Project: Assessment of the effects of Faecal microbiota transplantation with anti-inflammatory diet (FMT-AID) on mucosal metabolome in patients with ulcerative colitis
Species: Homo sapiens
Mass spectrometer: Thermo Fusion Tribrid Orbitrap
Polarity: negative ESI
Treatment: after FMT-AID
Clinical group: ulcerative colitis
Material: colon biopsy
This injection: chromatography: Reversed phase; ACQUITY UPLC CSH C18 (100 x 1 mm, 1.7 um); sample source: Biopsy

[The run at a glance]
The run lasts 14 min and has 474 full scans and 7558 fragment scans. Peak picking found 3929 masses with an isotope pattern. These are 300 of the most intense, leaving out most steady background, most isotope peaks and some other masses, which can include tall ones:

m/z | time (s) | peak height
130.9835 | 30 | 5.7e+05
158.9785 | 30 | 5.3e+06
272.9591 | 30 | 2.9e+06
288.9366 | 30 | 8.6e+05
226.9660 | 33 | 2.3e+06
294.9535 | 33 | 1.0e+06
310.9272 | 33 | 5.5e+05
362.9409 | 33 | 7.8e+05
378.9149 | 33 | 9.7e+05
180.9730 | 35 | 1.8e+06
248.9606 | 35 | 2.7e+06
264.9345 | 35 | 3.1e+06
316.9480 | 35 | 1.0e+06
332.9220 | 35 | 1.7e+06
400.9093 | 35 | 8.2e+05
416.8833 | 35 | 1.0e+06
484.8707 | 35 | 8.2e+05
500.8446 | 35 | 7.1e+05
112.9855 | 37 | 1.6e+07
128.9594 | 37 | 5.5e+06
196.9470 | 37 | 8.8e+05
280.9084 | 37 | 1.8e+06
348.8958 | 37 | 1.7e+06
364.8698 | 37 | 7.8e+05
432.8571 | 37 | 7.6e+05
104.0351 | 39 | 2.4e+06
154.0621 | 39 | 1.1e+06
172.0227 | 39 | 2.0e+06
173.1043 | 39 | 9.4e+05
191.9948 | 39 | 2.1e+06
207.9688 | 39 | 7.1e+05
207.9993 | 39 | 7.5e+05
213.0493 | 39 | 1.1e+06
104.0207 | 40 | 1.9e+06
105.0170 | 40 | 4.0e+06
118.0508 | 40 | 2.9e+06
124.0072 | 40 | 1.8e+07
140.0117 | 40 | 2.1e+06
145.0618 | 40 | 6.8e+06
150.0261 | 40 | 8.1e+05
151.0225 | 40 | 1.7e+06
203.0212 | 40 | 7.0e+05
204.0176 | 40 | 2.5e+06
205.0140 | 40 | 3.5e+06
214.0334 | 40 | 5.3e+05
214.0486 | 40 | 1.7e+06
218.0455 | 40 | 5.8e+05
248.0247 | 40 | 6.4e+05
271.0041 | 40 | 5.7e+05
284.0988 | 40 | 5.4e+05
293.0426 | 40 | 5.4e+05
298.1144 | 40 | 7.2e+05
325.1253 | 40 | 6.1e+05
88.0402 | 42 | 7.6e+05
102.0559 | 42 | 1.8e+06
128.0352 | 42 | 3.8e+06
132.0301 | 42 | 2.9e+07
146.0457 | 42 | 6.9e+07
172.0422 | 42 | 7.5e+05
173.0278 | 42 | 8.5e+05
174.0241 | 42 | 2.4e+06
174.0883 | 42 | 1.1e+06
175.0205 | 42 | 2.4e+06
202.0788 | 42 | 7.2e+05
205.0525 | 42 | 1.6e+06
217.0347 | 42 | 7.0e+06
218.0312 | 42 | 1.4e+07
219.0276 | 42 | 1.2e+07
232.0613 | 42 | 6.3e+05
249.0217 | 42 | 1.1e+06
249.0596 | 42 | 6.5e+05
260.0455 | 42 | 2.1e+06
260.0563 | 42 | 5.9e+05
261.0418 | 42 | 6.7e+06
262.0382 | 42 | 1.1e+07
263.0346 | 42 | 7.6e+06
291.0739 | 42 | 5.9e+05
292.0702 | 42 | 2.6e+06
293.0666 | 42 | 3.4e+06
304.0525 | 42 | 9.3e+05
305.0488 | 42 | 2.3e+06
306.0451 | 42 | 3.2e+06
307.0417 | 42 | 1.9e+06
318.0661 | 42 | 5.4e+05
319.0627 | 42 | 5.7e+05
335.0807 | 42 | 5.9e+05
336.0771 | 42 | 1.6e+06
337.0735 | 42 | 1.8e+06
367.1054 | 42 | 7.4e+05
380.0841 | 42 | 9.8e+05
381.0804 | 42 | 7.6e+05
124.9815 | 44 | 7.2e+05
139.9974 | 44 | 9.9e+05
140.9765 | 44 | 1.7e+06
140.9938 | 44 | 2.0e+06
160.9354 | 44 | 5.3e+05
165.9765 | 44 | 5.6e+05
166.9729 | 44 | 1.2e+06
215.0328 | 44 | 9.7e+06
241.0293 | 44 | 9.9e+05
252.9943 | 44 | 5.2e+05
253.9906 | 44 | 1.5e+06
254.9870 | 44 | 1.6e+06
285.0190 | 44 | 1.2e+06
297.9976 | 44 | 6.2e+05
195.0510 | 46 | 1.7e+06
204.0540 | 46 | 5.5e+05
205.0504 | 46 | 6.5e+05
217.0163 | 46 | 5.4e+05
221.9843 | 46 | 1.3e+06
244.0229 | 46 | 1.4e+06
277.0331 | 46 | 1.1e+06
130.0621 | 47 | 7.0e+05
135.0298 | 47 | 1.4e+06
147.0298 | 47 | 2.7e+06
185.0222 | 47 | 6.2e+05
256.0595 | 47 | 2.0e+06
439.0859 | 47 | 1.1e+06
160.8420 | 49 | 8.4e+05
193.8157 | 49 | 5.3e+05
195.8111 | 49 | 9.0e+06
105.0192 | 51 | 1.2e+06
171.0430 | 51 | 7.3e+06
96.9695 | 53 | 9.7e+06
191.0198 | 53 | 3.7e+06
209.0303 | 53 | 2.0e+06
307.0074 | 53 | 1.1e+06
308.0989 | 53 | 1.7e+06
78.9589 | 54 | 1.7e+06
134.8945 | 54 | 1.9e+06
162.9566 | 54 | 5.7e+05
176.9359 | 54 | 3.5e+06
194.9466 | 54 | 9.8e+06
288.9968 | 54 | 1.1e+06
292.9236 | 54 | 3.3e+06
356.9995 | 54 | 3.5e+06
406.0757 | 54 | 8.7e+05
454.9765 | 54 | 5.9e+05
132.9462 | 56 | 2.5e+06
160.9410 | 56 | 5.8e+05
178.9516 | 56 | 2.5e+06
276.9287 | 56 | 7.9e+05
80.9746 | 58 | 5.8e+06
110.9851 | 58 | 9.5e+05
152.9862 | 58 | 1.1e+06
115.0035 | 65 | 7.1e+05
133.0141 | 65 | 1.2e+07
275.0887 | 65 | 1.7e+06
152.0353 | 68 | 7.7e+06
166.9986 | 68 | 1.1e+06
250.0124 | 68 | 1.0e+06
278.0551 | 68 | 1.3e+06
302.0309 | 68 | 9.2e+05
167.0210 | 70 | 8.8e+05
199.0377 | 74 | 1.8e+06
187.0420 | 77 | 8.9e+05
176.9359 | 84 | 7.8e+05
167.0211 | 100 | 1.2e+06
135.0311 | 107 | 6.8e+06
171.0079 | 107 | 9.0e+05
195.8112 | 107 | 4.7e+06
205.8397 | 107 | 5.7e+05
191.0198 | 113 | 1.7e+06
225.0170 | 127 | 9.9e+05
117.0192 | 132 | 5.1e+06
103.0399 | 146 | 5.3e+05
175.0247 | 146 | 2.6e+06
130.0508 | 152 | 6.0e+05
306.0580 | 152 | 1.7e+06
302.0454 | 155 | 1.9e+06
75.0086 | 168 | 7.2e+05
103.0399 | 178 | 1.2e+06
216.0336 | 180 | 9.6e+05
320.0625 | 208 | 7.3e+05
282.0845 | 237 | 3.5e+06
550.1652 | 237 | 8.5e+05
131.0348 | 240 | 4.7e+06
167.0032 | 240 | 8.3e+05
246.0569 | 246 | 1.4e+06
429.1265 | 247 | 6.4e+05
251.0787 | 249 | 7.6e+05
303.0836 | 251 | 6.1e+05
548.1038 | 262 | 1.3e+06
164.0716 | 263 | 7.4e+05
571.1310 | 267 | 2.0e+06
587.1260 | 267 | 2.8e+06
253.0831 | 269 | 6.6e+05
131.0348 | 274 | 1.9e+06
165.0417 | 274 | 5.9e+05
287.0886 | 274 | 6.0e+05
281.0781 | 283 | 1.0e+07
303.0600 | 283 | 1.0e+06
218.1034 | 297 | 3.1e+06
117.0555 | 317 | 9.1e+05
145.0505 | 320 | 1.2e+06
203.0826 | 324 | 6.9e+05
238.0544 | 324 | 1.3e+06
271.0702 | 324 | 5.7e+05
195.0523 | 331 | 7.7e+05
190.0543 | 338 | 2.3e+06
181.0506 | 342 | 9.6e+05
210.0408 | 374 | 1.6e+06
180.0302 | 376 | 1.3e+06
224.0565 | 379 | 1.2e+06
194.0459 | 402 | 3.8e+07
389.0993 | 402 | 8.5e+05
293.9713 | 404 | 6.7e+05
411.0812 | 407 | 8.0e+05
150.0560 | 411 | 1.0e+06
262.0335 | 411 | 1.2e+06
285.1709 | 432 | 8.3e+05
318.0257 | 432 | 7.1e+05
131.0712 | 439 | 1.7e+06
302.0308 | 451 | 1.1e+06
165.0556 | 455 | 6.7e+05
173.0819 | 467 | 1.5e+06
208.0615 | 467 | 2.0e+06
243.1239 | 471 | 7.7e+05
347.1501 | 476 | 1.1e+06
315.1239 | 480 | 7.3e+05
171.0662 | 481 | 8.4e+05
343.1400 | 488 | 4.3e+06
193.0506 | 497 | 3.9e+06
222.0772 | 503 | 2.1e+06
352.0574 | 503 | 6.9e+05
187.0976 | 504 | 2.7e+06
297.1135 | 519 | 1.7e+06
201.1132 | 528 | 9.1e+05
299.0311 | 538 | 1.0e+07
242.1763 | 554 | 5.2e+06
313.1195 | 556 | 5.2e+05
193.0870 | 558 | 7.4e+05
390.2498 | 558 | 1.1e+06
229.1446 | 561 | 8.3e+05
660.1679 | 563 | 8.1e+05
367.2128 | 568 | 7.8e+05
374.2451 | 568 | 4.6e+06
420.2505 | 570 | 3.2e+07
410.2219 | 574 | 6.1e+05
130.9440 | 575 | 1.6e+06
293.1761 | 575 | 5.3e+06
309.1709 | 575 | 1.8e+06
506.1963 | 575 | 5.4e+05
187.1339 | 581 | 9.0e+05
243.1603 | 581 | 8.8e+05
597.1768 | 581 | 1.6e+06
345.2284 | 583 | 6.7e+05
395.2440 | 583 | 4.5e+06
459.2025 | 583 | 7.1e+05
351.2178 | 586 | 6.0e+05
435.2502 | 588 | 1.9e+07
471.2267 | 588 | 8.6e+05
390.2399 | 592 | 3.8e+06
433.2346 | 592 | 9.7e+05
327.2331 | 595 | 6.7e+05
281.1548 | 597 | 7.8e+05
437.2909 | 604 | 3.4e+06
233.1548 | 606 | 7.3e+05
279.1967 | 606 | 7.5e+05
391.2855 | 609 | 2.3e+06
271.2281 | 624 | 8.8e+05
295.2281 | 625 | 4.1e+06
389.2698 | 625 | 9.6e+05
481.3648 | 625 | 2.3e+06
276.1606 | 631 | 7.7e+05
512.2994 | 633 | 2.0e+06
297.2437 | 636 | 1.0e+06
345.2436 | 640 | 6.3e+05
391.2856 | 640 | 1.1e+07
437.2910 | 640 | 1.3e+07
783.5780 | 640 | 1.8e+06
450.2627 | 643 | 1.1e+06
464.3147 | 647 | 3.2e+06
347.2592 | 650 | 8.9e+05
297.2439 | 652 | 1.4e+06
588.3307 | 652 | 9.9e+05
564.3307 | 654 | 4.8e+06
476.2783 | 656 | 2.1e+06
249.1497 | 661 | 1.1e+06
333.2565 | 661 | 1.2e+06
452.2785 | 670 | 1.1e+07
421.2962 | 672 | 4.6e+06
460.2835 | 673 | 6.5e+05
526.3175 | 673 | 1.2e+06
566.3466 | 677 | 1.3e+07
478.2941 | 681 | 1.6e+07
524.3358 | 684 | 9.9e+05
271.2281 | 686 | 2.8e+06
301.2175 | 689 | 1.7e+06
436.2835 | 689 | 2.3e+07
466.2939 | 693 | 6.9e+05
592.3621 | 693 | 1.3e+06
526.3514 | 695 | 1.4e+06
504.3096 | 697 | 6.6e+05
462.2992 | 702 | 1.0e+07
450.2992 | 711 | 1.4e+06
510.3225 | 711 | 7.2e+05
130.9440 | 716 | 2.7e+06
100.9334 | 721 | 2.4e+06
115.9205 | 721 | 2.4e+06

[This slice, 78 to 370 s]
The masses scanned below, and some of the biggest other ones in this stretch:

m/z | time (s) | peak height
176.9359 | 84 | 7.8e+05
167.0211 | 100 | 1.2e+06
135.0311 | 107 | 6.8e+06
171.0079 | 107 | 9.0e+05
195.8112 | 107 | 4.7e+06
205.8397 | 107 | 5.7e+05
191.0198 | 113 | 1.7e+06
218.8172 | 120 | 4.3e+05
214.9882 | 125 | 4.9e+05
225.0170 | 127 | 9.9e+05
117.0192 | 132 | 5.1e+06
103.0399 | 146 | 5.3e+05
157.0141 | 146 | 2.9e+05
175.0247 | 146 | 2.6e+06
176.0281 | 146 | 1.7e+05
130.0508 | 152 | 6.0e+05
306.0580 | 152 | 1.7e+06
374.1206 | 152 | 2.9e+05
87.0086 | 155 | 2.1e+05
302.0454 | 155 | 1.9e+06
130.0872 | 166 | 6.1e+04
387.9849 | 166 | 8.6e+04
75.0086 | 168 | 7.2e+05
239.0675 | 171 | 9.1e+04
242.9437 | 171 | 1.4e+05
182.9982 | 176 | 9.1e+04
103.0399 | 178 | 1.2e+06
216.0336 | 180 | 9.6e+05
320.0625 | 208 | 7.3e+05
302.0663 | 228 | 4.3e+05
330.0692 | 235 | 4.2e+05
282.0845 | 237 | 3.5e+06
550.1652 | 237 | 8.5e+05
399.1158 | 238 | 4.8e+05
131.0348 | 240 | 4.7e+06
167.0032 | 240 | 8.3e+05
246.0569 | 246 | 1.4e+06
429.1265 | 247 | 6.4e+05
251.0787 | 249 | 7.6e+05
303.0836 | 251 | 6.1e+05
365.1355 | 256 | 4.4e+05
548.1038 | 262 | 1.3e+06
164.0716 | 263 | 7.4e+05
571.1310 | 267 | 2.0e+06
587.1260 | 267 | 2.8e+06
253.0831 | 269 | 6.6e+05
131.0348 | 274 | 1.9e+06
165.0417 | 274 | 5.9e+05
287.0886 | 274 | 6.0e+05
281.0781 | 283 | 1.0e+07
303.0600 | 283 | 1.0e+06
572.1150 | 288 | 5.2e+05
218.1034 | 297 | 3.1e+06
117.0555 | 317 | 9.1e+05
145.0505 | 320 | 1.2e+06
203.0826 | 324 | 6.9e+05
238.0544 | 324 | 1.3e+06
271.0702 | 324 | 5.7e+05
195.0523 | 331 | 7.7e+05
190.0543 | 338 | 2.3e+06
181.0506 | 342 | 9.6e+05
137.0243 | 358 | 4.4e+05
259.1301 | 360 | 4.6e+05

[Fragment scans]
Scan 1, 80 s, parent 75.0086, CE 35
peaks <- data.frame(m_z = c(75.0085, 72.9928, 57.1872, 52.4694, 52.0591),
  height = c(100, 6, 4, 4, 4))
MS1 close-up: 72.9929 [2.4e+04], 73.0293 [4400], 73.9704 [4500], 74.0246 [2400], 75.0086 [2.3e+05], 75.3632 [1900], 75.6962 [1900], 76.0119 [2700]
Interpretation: Ion formula C2H3O3-; adduct and structure open.

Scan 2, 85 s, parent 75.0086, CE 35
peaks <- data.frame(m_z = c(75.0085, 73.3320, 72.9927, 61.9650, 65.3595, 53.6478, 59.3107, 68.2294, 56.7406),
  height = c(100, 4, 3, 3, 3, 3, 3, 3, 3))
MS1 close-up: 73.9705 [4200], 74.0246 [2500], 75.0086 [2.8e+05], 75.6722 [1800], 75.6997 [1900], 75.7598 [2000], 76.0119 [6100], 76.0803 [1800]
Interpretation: Ion formula C2H3O3-; adduct and structure open. A better scan would help confirm this.

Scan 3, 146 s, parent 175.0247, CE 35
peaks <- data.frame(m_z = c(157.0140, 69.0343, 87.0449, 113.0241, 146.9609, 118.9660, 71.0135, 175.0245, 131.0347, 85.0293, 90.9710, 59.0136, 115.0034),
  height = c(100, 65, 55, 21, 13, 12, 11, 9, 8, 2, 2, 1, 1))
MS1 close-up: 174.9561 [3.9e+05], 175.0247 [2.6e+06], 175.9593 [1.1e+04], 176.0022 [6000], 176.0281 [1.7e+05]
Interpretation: Level 2: Tricarballylic acid | C6H8O6 | [M-H]- | O=C(O)CC(CC(=O)O)C(=O)O.
Fragment ions: 175.0245 C6H7O6- precursor; 157.0140 C6H5O5- (H2O lost); 131.0347 C5H7O4- (CO2 lost); 115.0034 C4H3O4- (C2H4O2 lost); 113.0241 C5H5O3- (CH2O3 lost); 87.0449 C4H7O2- (C2O4 lost); 85.0293 C4H5O2- (C2H2O4 lost); 71.0135 C3H3O2-; 69.0343 C4H5O-; 59.0136 C2H3O2- acetate or sugar cross-ring ion

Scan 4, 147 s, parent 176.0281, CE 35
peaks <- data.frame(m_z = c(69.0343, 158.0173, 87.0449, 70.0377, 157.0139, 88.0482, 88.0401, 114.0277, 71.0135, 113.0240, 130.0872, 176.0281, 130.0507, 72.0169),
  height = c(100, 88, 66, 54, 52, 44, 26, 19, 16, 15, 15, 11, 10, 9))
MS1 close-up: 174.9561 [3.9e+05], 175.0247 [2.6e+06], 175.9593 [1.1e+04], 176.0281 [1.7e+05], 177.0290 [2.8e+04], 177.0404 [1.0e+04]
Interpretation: Ion formula C6H7O6-; adduct and structure open. The selected precursor is its M+1 isotope peak.

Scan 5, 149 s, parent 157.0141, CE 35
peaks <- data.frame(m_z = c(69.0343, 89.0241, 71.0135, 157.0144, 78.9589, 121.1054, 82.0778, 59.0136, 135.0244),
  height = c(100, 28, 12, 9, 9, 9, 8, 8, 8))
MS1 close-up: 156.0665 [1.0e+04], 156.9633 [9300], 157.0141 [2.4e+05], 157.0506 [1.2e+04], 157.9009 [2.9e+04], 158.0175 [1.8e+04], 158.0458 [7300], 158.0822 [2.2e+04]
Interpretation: Appears at about the same time as scan 3, and together they fit one molecule, C6H8O6, as [M-H]- there and [M-H-H2O]- here. The ion is then C6H5O5-.
Fragment ions: 157.0144 C6H5O5- precursor; 71.0135 C3H3O2- (C3H2O3 lost); 69.0343 C4H5O- (C2O4 lost); 59.0136 C2H3O2- (C4H2O3 lost)

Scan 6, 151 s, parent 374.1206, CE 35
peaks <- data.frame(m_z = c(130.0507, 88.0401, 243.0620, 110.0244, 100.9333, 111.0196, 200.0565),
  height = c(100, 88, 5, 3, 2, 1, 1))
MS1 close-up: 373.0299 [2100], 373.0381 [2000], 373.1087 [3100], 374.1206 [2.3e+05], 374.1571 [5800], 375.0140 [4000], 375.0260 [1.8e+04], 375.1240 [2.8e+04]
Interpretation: Formula C14H21N3O9 ([M-H]-), rings plus double bonds: 6. No structure assigned.
Fragment ions: 243.0620 C9H11N2O6-; 130.0507 C5H8NO3-; 88.0401 C3H6NO2-

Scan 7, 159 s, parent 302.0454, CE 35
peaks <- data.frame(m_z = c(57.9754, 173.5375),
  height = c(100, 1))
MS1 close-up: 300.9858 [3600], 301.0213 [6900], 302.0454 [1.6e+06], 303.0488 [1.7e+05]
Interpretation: Ion formula probably C10H12N3O6S-. A better scan would help confirm this. (p = 0.69).
Fragment ions: 57.9754 CNS-

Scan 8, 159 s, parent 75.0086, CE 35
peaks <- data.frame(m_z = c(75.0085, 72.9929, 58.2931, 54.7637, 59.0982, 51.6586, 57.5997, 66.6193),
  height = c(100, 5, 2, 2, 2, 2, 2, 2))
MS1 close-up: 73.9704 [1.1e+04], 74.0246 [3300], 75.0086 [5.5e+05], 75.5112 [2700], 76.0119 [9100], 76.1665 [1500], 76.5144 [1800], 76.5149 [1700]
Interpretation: Ion formula C2H3O3-; adduct and structure open. A better scan would help confirm this.

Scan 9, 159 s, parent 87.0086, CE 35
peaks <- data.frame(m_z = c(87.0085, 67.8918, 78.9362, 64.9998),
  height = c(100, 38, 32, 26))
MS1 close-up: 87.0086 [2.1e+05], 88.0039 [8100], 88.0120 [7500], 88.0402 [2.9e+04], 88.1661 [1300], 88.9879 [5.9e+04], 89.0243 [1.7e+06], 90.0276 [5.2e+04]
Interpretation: Ion formula probably C3H3O3-. This ion alone may not settle the call.

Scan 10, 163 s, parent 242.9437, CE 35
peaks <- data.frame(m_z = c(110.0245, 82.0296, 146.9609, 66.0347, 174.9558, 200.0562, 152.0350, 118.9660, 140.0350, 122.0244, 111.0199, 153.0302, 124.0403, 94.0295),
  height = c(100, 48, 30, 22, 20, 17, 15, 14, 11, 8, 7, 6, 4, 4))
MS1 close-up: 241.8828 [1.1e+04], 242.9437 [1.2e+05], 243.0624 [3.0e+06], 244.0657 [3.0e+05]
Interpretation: No confident match or formula. The spectrum may be mixed.

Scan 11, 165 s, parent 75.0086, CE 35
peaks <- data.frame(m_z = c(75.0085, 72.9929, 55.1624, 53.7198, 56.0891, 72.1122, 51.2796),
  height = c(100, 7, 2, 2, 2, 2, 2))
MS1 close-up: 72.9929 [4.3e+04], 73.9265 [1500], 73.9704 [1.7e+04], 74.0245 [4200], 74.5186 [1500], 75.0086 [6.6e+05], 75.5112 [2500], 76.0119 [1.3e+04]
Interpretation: Ion formula C2H3O3-; adduct and structure open. A better scan would help confirm this.

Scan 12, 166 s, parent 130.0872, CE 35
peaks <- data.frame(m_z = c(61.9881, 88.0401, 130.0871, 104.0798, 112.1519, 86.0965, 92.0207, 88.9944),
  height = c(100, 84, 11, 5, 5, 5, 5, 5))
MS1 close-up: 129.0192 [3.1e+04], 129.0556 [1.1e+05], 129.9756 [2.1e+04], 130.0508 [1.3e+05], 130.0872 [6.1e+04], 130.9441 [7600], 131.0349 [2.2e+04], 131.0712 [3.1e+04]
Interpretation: Ion formula probably C6H12NO2-. A better scan would help confirm this. Much of the strong signal is not assigned to this ion. The spectrum may be mixed.

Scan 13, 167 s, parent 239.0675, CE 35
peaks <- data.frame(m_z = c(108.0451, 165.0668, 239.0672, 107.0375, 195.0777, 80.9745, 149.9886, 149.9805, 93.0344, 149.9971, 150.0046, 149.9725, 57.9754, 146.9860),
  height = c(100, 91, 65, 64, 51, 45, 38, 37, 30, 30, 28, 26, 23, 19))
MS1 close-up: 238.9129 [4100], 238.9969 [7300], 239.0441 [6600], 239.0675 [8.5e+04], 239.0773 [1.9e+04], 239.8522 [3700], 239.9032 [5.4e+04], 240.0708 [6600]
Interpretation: Ion formula probably C10H11N2O5-. (p = 0.80).
Fragment ions: 239.0672 C10H11N2O5- precursor; 195.0777 C9H11N2O3- (CO2 lost); 165.0668 C8H9N2O2- (C2H2O3 lost); 108.0451 C6H6NO-; 107.0375 C6H5NO-•; 93.0344 C6H5O-

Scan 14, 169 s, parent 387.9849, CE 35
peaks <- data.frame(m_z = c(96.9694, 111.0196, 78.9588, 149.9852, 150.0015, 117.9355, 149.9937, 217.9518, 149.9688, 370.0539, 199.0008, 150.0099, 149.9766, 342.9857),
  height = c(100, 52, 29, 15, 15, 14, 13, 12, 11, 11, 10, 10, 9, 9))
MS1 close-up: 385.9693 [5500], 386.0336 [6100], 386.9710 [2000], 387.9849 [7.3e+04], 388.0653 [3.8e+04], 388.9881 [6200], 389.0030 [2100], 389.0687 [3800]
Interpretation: Reads as inorganic or metal-containing ion. (p = 0.80)

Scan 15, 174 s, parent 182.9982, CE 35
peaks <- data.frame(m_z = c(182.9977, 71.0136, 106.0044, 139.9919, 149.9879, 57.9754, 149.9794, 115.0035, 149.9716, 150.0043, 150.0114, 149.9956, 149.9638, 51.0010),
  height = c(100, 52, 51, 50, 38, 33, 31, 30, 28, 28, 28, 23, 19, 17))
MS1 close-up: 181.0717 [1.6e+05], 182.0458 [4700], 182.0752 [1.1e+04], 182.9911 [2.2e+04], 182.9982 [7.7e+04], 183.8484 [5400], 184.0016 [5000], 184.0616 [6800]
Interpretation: C5H3N4O2S-; most likely C5H4N4O2S as [M-H]-. No structure assigned. Much of the strong signal is not assigned to this ion.

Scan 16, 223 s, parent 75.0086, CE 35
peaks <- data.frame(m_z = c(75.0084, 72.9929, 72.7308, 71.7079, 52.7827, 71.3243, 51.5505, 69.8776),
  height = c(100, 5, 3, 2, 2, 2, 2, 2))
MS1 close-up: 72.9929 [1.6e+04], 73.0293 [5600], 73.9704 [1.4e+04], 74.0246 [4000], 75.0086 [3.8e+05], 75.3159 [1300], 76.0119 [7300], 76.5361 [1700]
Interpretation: Ion formula C2H3O3-; adduct and structure open. A better scan would help confirm this.

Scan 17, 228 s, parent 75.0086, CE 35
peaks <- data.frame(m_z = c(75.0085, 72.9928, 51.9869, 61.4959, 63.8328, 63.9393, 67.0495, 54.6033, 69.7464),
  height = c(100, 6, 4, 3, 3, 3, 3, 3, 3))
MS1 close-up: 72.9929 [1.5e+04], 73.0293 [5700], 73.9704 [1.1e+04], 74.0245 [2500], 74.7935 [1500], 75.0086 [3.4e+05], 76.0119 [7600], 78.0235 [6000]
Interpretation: Ion formula probably C2H3O3-.

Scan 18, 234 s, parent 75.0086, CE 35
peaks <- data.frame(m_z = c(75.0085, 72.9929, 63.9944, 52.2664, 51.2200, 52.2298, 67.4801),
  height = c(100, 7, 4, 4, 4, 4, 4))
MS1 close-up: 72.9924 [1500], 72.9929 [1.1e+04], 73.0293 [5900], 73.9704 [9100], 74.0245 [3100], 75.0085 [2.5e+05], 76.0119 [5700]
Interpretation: Ion formula C2H3O3-; adduct and structure open. A better scan would help confirm this.

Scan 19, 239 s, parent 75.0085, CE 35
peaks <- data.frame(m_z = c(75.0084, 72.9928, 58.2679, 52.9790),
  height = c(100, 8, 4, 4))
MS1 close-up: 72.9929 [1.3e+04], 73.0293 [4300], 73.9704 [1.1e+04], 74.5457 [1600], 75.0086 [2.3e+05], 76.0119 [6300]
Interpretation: Ion formula C2H3O3-; adduct and structure open. A better scan would help confirm this.

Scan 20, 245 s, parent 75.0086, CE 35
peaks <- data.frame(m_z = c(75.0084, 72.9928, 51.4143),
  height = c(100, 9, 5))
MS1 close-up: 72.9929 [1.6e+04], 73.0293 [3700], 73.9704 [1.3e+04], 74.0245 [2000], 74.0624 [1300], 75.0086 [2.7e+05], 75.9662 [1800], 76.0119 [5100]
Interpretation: Ion formula C2H3O3-; adduct and structure open. A better scan would help confirm this.

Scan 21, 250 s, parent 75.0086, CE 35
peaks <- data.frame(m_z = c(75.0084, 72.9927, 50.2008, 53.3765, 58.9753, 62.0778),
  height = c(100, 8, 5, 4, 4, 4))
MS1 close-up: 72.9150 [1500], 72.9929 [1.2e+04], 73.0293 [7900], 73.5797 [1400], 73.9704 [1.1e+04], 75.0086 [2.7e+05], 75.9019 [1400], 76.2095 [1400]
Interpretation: Ion formula probably C2H3O3-.

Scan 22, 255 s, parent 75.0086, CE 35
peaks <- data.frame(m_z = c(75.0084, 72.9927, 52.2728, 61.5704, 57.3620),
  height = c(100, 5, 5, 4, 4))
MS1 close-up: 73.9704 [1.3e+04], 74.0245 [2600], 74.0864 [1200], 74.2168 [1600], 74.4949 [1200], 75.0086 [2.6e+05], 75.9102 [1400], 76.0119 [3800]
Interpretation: Ion formula C2H3O3-; adduct and structure open. A better scan would help confirm this.

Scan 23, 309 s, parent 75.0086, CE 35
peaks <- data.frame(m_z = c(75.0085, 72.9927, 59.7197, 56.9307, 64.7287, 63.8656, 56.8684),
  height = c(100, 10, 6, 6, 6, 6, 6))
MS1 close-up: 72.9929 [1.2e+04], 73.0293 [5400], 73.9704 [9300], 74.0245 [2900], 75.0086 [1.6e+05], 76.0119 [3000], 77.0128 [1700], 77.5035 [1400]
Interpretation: Ion formula probably C2H3O3-.

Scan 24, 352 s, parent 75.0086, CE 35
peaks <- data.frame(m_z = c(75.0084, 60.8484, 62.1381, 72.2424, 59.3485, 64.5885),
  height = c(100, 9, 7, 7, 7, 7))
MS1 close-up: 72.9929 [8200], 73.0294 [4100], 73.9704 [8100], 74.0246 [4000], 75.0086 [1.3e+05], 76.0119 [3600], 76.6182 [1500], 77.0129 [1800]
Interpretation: Ion formula C2H3O3-; adduct and structure open. A better scan would help confirm this.

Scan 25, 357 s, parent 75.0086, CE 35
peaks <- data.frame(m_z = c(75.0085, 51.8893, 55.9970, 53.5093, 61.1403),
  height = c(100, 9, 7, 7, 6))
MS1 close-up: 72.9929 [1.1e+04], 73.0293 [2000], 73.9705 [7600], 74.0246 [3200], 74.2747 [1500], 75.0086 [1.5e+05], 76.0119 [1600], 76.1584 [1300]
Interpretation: Ion formula probably C2H3O3-. This ion alone may not settle the call.

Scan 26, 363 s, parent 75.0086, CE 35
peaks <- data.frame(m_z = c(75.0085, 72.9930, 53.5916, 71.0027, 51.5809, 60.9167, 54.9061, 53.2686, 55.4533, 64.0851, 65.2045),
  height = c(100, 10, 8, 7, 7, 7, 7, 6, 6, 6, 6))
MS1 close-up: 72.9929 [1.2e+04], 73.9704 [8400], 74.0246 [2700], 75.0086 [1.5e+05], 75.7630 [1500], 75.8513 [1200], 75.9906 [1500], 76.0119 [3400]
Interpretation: Ion formula probably C2H3O3-.

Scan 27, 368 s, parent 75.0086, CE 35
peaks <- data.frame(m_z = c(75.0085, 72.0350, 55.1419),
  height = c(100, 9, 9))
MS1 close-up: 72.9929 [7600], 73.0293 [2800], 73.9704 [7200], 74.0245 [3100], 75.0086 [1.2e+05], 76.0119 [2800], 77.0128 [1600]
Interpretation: Ion formula C2H3O3-; adduct and structure open. A better scan would help confirm this.

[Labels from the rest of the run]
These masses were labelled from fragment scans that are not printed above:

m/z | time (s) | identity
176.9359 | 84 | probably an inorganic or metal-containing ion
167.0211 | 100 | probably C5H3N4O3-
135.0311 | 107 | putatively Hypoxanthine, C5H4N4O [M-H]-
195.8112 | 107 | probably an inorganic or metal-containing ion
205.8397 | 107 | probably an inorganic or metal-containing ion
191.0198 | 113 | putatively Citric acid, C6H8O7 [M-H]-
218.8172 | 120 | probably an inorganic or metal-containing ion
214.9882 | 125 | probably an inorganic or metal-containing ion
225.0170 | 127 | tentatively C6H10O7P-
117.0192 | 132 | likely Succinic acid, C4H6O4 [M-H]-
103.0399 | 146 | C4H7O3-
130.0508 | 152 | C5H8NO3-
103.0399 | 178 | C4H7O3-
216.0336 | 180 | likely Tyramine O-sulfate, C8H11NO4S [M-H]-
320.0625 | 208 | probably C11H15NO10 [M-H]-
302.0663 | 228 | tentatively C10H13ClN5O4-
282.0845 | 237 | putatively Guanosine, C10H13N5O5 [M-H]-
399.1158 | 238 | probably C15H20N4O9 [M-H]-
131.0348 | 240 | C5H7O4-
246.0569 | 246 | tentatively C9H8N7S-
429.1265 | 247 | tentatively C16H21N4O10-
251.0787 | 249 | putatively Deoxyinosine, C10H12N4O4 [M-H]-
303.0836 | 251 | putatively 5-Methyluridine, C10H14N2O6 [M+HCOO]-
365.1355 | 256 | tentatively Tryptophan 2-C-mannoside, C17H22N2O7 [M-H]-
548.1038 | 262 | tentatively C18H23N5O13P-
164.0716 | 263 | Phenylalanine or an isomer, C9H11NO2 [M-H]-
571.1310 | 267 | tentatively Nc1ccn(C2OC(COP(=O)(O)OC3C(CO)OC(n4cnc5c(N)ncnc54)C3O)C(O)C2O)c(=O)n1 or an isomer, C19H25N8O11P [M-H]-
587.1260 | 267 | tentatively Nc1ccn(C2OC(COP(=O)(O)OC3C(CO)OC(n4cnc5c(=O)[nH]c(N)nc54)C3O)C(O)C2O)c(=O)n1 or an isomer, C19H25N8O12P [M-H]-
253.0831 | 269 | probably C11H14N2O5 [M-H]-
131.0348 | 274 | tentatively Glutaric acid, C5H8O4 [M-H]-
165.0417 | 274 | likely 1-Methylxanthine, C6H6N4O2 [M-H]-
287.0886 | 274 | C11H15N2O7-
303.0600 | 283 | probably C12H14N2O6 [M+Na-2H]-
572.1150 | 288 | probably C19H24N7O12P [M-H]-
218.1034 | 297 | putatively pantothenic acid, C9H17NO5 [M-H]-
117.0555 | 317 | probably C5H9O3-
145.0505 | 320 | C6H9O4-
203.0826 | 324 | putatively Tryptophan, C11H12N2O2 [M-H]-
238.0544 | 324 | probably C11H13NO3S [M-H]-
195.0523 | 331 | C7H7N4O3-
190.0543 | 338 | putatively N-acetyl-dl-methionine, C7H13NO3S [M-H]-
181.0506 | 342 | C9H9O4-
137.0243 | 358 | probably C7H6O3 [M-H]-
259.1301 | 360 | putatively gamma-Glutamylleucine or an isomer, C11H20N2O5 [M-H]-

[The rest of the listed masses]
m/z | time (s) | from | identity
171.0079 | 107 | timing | probably [M+Cl]- of the molecule that gives 135.0311 (putatively Hypoxanthine)
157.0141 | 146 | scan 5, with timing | probably [M-H-H2O]- of the molecule that gives 175.0247 (putatively Tricarballylic acid)
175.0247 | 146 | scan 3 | putatively Tricarballylic acid, C6H8O6 [M-H]-
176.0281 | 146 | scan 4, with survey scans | probably an isotope peak of 175.0247
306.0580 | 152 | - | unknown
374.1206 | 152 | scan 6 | probably C14H21N3O9 [M-H]-
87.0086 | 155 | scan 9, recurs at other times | tentatively C3H3O3- (perhaps background, or a peak's tail)
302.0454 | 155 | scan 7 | tentatively C10H12N3O6S-
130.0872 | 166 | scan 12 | tentatively C6H12NO2- (the spectrum may be mixed)
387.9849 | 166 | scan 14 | probably an inorganic or metal-containing ion
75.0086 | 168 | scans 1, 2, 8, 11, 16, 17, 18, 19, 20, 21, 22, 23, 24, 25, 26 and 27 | probably C2H3O3-
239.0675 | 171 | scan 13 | tentatively C10H11N2O5-
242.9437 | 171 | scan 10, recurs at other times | unknown (perhaps background, or a peak's tail)
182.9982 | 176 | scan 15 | probably C5H4N4O2S [M-H]- (the spectrum may be mixed)
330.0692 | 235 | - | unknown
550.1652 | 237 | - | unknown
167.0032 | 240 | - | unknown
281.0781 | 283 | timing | probably [M-H]- of the molecule that gives 303.0600 (C12H14N2O6)
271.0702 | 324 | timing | probably [M-H+HCOONa]- of the molecule that gives 203.0826 (putatively Tryptophan)

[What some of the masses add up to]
- At 107 s, 2 masses probably come from one molecule, putatively Hypoxanthine (C5H4N4O): 135.0311 [M-H]- and 171.0079 [M+Cl]-.
- At 146 s, 2 masses probably come from one molecule, putatively Tricarballylic acid (C6H8O6): 175.0247 [M-H]- and 157.0141 [M-H-H2O]-.
- At 283 s, 2 masses probably come from one molecule, C12H14N2O6: 303.0600 [M+Na-2H]- and 281.0781 [M-H]-.
- At 324 s, 2 masses probably come from one molecule, putatively Tryptophan (C11H12N2O2): 203.0826 [M-H]- and 271.0702 [M-H+HCOONa]-.